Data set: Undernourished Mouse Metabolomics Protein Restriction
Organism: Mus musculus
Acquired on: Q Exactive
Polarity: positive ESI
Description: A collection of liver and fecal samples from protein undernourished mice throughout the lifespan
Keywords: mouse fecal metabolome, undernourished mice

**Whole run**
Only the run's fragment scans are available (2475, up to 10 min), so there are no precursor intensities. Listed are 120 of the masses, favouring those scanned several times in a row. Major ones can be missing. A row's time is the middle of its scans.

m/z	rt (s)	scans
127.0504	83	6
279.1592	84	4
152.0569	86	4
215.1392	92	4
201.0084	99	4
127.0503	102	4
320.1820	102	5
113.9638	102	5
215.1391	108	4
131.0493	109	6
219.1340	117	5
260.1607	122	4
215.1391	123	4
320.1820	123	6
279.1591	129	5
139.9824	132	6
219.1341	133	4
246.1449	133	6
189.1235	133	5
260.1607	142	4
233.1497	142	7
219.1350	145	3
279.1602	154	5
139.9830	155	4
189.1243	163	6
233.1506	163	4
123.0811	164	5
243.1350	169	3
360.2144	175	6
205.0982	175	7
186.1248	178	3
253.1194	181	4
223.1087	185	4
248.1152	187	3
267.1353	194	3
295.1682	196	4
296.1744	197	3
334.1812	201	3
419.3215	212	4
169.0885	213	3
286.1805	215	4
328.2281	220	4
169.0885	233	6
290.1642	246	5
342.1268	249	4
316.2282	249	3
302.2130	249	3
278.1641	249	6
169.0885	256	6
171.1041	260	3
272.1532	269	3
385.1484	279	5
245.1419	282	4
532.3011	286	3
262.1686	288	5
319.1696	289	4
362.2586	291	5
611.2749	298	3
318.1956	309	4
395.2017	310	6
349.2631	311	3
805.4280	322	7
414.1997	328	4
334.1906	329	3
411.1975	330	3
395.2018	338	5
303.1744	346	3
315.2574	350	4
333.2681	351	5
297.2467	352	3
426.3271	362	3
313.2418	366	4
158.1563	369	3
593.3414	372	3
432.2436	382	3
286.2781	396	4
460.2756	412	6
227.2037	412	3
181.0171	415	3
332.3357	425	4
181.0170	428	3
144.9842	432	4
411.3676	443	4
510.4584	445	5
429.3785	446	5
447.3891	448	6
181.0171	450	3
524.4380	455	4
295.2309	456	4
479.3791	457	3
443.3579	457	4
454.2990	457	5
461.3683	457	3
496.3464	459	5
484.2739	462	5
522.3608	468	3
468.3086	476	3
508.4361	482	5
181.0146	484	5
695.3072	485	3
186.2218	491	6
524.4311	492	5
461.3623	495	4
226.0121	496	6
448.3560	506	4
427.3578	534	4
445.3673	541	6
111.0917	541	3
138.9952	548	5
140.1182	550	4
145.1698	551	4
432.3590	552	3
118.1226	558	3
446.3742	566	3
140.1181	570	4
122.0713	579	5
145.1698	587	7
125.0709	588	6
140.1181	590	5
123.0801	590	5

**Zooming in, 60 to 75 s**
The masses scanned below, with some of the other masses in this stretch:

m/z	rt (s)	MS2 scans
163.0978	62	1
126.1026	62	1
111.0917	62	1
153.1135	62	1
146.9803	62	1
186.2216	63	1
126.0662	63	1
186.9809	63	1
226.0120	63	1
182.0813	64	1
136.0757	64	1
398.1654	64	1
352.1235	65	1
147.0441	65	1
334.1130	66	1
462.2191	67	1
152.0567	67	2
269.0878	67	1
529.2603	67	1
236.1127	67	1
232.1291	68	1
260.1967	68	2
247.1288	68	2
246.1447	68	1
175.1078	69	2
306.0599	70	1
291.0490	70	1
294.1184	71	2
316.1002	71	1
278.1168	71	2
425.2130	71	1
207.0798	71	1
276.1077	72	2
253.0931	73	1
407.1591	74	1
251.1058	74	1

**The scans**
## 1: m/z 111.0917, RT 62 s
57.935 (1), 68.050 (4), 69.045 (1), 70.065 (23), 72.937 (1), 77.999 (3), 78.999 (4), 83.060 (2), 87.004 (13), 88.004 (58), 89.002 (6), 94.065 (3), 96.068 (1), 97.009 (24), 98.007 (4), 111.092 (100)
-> The ion is C6H11N2+. This scan alone may not settle the call.

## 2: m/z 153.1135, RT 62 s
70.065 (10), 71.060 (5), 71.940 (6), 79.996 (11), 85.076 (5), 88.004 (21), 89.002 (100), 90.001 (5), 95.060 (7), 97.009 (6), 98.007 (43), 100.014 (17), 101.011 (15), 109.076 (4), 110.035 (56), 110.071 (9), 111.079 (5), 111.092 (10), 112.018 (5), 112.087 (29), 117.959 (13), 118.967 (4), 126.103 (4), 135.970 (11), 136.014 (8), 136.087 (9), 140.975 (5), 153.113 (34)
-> Best ion formula, uncertain: C7H13N4+. Much of the strong signal is not assigned to this ion.

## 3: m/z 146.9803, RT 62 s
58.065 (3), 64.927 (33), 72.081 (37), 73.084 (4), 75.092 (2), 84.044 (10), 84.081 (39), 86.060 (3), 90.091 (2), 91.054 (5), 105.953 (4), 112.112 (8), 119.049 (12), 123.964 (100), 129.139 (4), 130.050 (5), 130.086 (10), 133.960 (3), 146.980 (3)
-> Likely inorganic or metal-containing ion. This scan alone may not settle the call.

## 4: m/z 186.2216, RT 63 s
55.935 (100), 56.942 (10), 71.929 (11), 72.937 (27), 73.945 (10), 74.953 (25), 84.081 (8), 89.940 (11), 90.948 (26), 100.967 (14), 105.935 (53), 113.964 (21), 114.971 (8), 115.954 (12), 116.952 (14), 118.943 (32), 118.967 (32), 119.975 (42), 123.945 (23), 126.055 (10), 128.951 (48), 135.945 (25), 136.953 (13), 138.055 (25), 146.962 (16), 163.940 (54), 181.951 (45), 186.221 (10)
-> Best ion formula, uncertain: C12H28N+. This spectrum alone may not be enough to confirm it. Much of the strong signal is not assigned to this ion.

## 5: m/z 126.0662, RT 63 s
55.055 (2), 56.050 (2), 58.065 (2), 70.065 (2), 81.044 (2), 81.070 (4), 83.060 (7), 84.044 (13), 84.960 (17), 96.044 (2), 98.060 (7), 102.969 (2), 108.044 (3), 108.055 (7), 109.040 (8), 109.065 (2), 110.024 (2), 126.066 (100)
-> C5H8N3O+; most likely C5H7N3O as [M+H]+. No structure assigned. Class: Diazines.
Assigned peaks: 55.055 C4H7+ (CHN3O lost); 56.050 C3H6N+ (C2H2N2O lost); 58.065 C3H8N+ (C2N2O lost); 70.065 C4H8N+ (CN2O lost); 81.044 C4H5N2+ (CH3NO lost); 83.060 C4H7N2+ (HNCO lost); 84.044 C4H6NO+ (CH2N2 lost); 108.055 C5H6N3+ (H2O lost); 109.040 C5H5N2O+ (NH3 lost); 126.066 C5H8N3O+ (precursor)
Ranked candidates for C5H7N3O [M+H]+: 1-Methylcytosine, Cn1ccc(N)nc1=O, p=22%; 3-Methylcytosine, Cn1c(N)ccnc1=O, p=10%; 2-amino-1-methylpyrimidin-4-one, Cn1ccc(=O)nc1N, p=10%; 2-amino-4-hydroxy-6-methylpyrimidine, Cc1cc(O)nc(N)n1, p=7%; other, p=51%

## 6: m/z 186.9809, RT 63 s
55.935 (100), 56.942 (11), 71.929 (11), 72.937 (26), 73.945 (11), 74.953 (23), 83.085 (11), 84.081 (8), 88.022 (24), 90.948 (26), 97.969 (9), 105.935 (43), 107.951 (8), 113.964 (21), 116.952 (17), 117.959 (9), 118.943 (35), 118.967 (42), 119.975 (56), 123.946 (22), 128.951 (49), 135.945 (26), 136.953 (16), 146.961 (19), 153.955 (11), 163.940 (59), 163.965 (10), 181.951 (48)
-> Likely inorganic or metal-containing ion.

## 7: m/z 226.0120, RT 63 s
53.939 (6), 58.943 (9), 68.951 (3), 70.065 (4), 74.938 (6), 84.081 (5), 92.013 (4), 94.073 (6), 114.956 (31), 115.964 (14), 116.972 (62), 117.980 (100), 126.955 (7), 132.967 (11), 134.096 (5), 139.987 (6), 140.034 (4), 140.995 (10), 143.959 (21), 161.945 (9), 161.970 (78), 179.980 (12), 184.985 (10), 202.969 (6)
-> Likely inorganic or metal-containing ion.

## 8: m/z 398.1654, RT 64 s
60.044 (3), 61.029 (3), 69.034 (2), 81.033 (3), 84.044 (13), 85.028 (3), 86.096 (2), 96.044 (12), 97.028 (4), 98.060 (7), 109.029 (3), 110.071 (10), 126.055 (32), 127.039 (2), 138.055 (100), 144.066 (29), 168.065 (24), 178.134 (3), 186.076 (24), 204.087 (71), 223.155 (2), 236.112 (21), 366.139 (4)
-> [M+H]+ of C15H27NO11; a weak lead is COC1C(O)C(CO)OC(OC2C(O)C(CO)OC(O)C2NC(C)=O)C1O or something close to it. Class: Organooxygen compounds.
Assigned peaks: 84.044 C4H6NO+; 96.044 C5H6NO+; 98.060 C5H8NO+; 126.055 C6H8NO2+; 138.055 C7H8NO2+; 144.066 C6H10NO3+; 168.065 C8H10NO3+; 186.076 C8H12NO4+; 204.087 C8H14NO5+ (C7H14O6 lost); 236.112 C9H18NO6+ (C6H10O5 lost); 366.139 C14H24NO10+ (CH4O lost)

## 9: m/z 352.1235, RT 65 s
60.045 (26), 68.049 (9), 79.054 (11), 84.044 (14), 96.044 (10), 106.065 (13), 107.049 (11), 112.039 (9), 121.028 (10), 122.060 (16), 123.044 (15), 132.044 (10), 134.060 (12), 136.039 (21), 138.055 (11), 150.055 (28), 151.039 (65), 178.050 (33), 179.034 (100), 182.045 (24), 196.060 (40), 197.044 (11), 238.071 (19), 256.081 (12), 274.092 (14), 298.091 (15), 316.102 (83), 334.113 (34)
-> [M+H]+ of C13H21NO10; a weak lead is N-Acetyl-9-O-acetylneuraminic acid, CC(=O)NC1C(O)CC(O)(C(=O)O)OC1C(O)C(O)COC(C)=O or something close to it. Class: Organooxygen compounds.
Assigned peaks: 60.045 C2H6NO+; 68.049 C4H6N+; 79.054 C6H7+; 84.044 C4H6NO+; 96.044 C5H6NO+; 106.065 C7H8N+; 107.049 C7H7O+; 112.039 C5H6NO2+; 121.028 C7H5O2+; 122.060 C7H8NO+; 123.044 C7H7O2+; 132.044 C8H6NO+; 134.060 C8H8NO+; 136.039 C7H6NO2+; 138.055 C7H8NO2+; 150.055 C8H8NO2+; 151.039 C8H7O3+; 178.050 C9H8NO3+; 179.034 C9H7O4+; 182.045 C8H8NO4+; 238.071 C11H12NO5+; 256.081 C11H14NO6+; 274.092 C11H16NO7+ (C2H6O3 lost); 298.091 C13H16NO7+ (3 H2O lost); 316.102 C13H18NO8+ (2 H2O lost); 334.113 C13H20NO9+ (H2O lost)
Ranked candidates for C13H21NO10 [M+H]+: N-Acetyl-9-O-acetylneuraminic acid, CC(=O)NC1C(O)CC(O)(C(=O)O)OC1C(O)C(O)COC(C)=O, p=38%; 7-O-Acetyl-N-acetylneuraminic acid, CC(=O)NC1C(O)CC(O)(C(=O)O)OC1C(OC(C)=O)C(O)CO, p=7%; CC(=O)OCC(O)C(O)C1OC(O)(C(=O)O)CC(O)(C(C)=O)C1N, p=4%; CC(=O)NC1C(OC(C)=O)CC(O)(C(=O)O)OC1C(O)C(O)CO, p=4%; other, p=47%

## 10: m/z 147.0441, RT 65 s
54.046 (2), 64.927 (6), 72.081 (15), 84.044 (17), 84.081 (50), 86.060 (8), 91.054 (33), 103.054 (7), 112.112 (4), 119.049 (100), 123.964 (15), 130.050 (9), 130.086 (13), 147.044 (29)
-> Losses from the precursor: CO to 119.049. Fragments with one fitting formula: 103.054 C8H7+, 91.054 C7H7+, 86.060 C4H8NO+, 84.081 C5H10N+, 84.044 C4H6NO+, 72.081 C4H10N+.

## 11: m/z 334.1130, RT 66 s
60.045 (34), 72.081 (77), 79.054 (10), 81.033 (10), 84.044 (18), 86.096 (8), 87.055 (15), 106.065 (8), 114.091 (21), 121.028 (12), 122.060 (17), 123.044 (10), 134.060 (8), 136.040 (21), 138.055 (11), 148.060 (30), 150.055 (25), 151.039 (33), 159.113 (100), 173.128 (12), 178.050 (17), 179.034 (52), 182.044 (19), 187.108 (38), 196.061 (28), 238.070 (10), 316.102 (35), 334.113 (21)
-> Elutes with scan 9, and the two masses fit one molecule, C13H21NO10, as [M+H]+ there and [M+H-H2O]+ here. The ion is then C13H20NO9+.
Assigned peaks: 60.045 C2H6NO+; 72.081 C4H10N+; 79.054 C6H7+; 81.033 C5H5O+; 84.044 C4H6NO+; 86.096 C5H12N+; 106.065 C7H8N+; 114.091 C6H12NO+; 121.028 C7H5O2+; 122.060 C7H8NO+; 123.044 C7H7O2+; 134.060 C8H8NO+; 136.040 C7H6NO2+ (C6H14O7 lost); 138.055 C7H8NO2+ (C6H12O7 lost); 148.060 C5H10NO4+ (C8H10O5 lost); 150.055 C8H8NO2+ (C5H12O7 lost); 151.039 C8H7O3+ (C5H13NO6 lost); 178.050 C9H8NO3+; 179.034 C9H7O4+; 182.044 C8H8NO4+ (C5H12O5 lost); 196.061 C9H10NO4+ (C4H10O5 lost); 238.070 C11H12NO5+; 316.102 C13H18NO8+ (H2O lost); 334.113 C13H20NO9+ (precursor)
Ranked candidates: 5-N-Acetyl-9-O-acetyl-2-deoxy-2,3-didehydro-neuraminic acid, CC(=O)NC1C(O)C=C(C(=O)O)OC1C(O)C(O)COC(C)=O as [M+H]+, p=18%; N-Acetyl-9-O-acetylneuraminic acid, CC(=O)NC1C(O)CC(O)(C(=O)O)OC1C(O)C(O)COC(C)=O as [M+H-H2O]+, p=9%; CC(=O)NC1C(O)CC2(O)OC1C(C(O)COC(C)=O)OC2=O as [M+H]+, p=7%; C#CCC(=O)NC1C(O)CC(O)(C(=O)O)OC1C(O)C(O)CO as [M+H]+, p=4%; other, p=62%

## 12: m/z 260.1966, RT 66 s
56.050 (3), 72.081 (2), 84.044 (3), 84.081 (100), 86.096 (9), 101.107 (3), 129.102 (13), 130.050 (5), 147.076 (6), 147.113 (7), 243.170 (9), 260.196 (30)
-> [M+H]+ of C12H25N3O3; a weak lead is H-Lys-Leu-OH, CC(C)CC(NC(=O)C(N)CCCCN)C(=O)O or something close to it. Class: Carboxylic acids and derivatives.
Assigned peaks: 84.081 C5H10N+ (C7H16N2O3 lost); 86.096 C5H12N+ (C7H14N2O3 lost); 129.102 C6H13N2O+ (C6H13NO2 lost); 130.050 C5H8NO3+ (C7H18N2 lost); 147.076 C5H11N2O3+ (C7H15N lost); 147.113 C6H15N2O2+ (C6H11NO lost); 243.170 C12H23N2O3+ (NH3 lost); 260.196 C12H26N3O3+ (precursor)

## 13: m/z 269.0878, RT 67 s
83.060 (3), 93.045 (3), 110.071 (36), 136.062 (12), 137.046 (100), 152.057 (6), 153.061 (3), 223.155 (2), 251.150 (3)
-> [M+H]+ of C10H12N4O5, probably Inosine, O=c1nc[nH]c2c1ncn2C1OC(CO)C(O)C1O. Class: Purine nucleosides.
Assigned peaks: 110.071 C5H8N3+ (C5H5NO5 lost); 136.062 C4H10NO4+ (C6H3N3O lost); 137.046 C5H5N4O+ (piece *n1cnc2c(=O)nc[nH]c21); 152.057 C4H10NO5+ (C6H3N3 lost)
Ranked candidates for C10H12N4O5 [M+H]+: Inosine, O=c1nc[nH]c2c1ncn2C1OC(CO)C(O)C1O, p=85%; Allopurinol riboside, OCC1OC(n2ncc3c(O)ncnc32)C(O)C1O, p=7%; other, p=8%

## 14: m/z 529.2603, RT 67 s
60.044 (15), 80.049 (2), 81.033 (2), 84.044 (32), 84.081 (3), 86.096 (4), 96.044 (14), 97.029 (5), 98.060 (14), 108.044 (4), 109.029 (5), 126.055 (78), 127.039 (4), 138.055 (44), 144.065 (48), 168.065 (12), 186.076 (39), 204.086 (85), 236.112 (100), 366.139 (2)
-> Ranked ion formulas (unconfirmed): C21H41N2O13+ 0.09. Fragments with one fitting formula: 144.065 C6H10NO3+, 84.044 C4H6NO+, 60.044 C2H6NO+.

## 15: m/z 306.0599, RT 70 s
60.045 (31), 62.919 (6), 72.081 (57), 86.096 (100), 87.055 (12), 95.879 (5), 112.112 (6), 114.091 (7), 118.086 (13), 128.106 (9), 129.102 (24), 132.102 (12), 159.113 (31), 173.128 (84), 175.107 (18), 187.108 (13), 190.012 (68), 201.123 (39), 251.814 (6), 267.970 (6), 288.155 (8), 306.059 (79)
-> Best ion formula, uncertain: C10H13KN5O4+. This ion alone may not settle the call.

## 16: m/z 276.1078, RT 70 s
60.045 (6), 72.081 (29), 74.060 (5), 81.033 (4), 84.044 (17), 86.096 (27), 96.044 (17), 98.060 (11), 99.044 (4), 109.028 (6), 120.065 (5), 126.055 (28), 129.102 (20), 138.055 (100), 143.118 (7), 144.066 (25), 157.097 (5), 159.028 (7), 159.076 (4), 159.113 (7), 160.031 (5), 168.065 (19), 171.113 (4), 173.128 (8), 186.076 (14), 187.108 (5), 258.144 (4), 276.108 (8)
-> Tentatively N-Acetylmuramic Acid, CC(=O)NC1C(O)OC(CO)C(O)C1OC(C)C(=O)O (C11H19NO8, [M+H-H2O]+). Class: Organooxygen compounds.
Assigned peaks: 60.045 C2H6NO+; 72.081 C4H10N+; 74.060 C3H8NO+; 84.044 C4H6NO+ (C7H12O6 lost); 86.096 C5H12N+ (C6H6O7 lost); 96.044 C5H6NO+ (C6H12O6 lost); 98.060 C5H8NO+ (C6H10O6 lost); 109.028 C6H5O2+ (C5H13NO5 lost); 120.065 C4H10NO3+ (C7H8O4 lost); 126.055 C6H8NO2+ (C5H10O5 lost); 138.055 C7H8NO2+ (C4H10O5 lost); 144.066 C6H10NO3+ (C5H8O4 lost); 159.028 C6H7O5+ (C5H11NO2 lost); 168.065 C8H10NO3+ (C3H8O4 lost); 186.076 C8H12NO4+ (C3H6O3 lost); 276.108 C11H18NO7+ (precursor)
Ranked candidates: N-Acetylmuramic Acid, CC(=O)NC1C(O)OC(CO)C(O)C1OC(C)C(=O)O as [M+H-H2O]+, p=69%; CC(O)=NC1C2OCC(O2)C(O)C1OC(C)C(=O)O as [M+H]+, p=18%; other, p=13%

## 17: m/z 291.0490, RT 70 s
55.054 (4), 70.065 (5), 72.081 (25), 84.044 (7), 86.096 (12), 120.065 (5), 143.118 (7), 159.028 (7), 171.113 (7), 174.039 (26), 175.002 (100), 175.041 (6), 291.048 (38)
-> Best ion formula, uncertain: C10H12KN4O4+. This ion alone may not settle the call.
Assigned peaks: 70.065 C4H8N+; 72.081 C4H10N+; 84.044 C4H6NO+; 120.065 C4H10NO3+ (C6H2KN3O lost); 291.048 C10H12KN4O4+ (precursor)

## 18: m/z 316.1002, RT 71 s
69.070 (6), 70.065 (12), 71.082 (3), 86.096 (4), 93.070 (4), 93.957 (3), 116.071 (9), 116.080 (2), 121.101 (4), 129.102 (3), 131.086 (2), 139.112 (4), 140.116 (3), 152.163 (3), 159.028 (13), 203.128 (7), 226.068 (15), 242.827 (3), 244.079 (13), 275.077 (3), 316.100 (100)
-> Tentatively N-Acetylmuramic Acid, CC(=O)NC1C(O)OC(CO)C(O)C1OC(C)C(=O)O (C11H19NO8, [M+Na]+). Class: Organooxygen compounds.
Assigned peaks: 69.070 C5H9+; 70.065 C4H8N+; 86.096 C5H12N+; 93.070 C7H9+; 116.071 C5H10NO2+; 121.101 C9H13+ (C2H6NNaO8 lost); 131.086 C10H11+; 139.112 C9H15O+ (C2H4NNaO7 lost); 203.128 C10H19O4+ (CNNaO4 lost); 226.068 C8H13NNaO5+ (C3H6O3 lost); 244.079 C8H15NNaO6+ (C3H4O2 lost); 275.077 C11H15O8+; 316.100 C11H19NNaO8+ (precursor)
Ranked candidates for C11H19NO8 [M+Na]+: N-Acetylmuramic Acid, CC(=O)NC1C(O)OC(CO)C(O)C1OC(C)C(=O)O, p=80%; other, p=20%

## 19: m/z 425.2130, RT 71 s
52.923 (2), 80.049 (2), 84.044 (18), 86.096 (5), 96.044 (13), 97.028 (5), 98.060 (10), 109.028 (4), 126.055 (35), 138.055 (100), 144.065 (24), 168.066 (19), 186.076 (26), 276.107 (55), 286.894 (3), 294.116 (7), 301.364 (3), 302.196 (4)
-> [M+Na]+ of C16H30N6O6; a weak lead is aspartylleucylarginine, CC(C)CC(NC(=O)C(N)CC(=O)O)C(=O)NC(CCCN=C(N)N)C(=O)O or something close to it. Class: Polypeptides. This ion alone may not settle the call.
Assigned peaks: 84.044 C4H6NO+; 86.096 C5H12N+; 96.044 C5H6NO+; 97.028 C5H5O2+; 98.060 C5H8NO+; 126.055 C6H8NO2+; 138.055 C7H8NO2+; 144.065 C6H10NO3+; 168.066 C8H10NO3+; 276.107 C10H15N5NaO3+ (C6H15NO3 lost); 294.116 C10H17N5NaO4+ (C6H13NO2 lost)

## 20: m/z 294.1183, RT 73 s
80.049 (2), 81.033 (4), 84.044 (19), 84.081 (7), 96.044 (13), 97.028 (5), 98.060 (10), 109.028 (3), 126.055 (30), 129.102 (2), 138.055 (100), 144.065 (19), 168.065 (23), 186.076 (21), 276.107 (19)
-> Comes out with scan 16, and together they fit one molecule, C11H19NO8, as [M+H-H2O]+ there and [M+H]+ here. [M+H]+, C11H19NO8, CC(=O)NC1C(O)OC(CO)C(O)C1OC(C)C(=O)O, N-Acetylmuramic Acid [level 2] No standard was run, so an isomer is possible. Compound class: Organooxygen compounds.
Assigned peaks: 80.049 C5H6N+; 81.033 C5H5O+; 84.044 C4H6NO+; 96.044 C5H6NO+ (C6H14O7 lost); 97.028 C5H5O2+ (C6H15NO6 lost); 98.060 C5H8NO+ (C6H12O7 lost); 109.028 C6H5O2+; 126.055 C6H8NO2+ (C5H12O6 lost); 138.055 C7H8NO2+; 144.065 C6H10NO3+ (C5H10O5 lost); 168.065 C8H10NO3+; 186.076 C8H12NO4+ (C3H8O4 lost); 276.107 C11H18NO7+ (H2O lost)

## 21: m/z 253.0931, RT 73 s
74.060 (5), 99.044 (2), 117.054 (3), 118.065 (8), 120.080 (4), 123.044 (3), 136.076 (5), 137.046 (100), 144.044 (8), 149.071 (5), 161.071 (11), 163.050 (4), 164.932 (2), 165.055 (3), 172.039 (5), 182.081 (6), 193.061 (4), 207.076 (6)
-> [M+H]+ of C10H12N4O4; a weak lead is Deoxyinosine, O=c1[nH]cnc2c1ncn2C1CC(O)C(CO)O1 or something close to it. Class: Purine nucleosides. This scan alone may not settle the call.
Assigned peaks: 74.060 C3H8NO+ (C7H5N3O3 lost); 118.065 C8H8N+ (C2H5N3O4 lost); 136.076 C8H10NO+ (C2H3N3O3 lost); 137.046 C5H5N4O+ (C5H8O3 lost); 144.044 C9H6NO+ (CH7N3O3 lost); 149.071 C8H9N2O+ (C2H4N2O3 lost); 161.071 C9H9N2O+ (CH4N2O3 lost); 163.050 C8H7N2O2+ (C2H6N2O2 lost); 182.081 C9H12NO3+ (CHN3O lost)
Ranked candidates for C10H12N4O4 [M+H]+: Deoxyinosine, O=c1[nH]cnc2c1ncn2C1CC(O)C(CO)O1, p=23%; other, p=77%

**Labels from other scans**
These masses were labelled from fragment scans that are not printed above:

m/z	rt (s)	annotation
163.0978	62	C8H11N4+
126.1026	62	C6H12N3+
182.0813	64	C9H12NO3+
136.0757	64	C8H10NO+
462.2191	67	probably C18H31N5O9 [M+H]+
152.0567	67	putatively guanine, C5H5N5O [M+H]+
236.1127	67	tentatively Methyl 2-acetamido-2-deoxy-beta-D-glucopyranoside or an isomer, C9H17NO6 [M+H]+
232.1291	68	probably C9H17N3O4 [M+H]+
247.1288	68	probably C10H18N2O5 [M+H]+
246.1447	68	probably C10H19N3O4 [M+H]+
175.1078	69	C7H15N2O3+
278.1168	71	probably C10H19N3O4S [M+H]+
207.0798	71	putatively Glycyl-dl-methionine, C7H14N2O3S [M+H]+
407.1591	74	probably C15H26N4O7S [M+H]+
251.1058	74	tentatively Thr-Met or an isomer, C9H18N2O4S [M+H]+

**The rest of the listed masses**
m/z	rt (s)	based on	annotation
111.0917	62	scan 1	probably C6H11N2+
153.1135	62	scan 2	tentatively C7H13N4+ (the spectrum may be mixed)
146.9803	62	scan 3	probably an inorganic or metal-containing ion
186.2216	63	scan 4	tentatively C12H28N+ (the spectrum may be mixed)
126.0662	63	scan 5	probably C5H7N3O [M+H]+
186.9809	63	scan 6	probably an inorganic or metal-containing ion
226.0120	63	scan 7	probably an inorganic or metal-containing ion
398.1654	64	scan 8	tentatively COC1C(O)C(CO)OC(OC2C(O)C(CO)OC(O)C2NC(C)=O)C1O or an isomer, C15H27NO11 [M+H]+
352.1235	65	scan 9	tentatively N-Acetyl-9-O-acetylneuraminic acid or an isomer, C13H21NO10 [M+H]+
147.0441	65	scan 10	unknown
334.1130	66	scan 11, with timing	probably [M+H-H2O]+ of the molecule that gives 352.1235 (tentatively N-Acetyl-9-O-acetylneuraminic acid or an isomer)
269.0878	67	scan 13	likely Inosine, C10H12N4O5 [M+H]+
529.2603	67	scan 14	unknown
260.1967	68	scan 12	tentatively H-Lys-Leu-OH or an isomer, C12H25N3O3 [M+H]+
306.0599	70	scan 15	tentatively C10H13KN5O4+
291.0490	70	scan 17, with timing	probably [M+K]+ of the molecule that gives 253.0931 (tentatively Deoxyinosine or an isomer)
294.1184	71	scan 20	putatively N-Acetylmuramic Acid, C11H19NO8 [M+H]+
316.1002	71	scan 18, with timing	probably [M+Na]+ of the molecule that gives 294.1184 (putatively N-Acetylmuramic Acid)
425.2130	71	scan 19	tentatively aspartylleucylarginine or an isomer, C16H30N6O6 [M+Na]+
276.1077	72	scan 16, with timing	probably [M+H-H2O]+ of the molecule that gives 294.1184 (putatively N-Acetylmuramic Acid)
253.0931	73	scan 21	tentatively Deoxyinosine or an isomer, C10H12N4O4 [M+H]+

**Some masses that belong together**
- At 65 s, 2 masses probably come from one molecule, tentatively N-Acetyl-9-O-acetylneuraminic acid or an isomer (C13H21NO10): 352.1235 [M+H]+ and 334.1130 [M+H-H2O]+.
- At 71 s, 3 masses probably come from one molecule, putatively N-Acetylmuramic Acid (C11H19NO8): 294.1184 [M+H]+, 316.1002 [M+Na]+ and 276.1077 [M+H-H2O]+.
- At 73 s, 2 masses probably come from one molecule, tentatively Deoxyinosine or an isomer (C10H12N4O4): 253.0931 [M+H]+ and 291.0490 [M+K]+.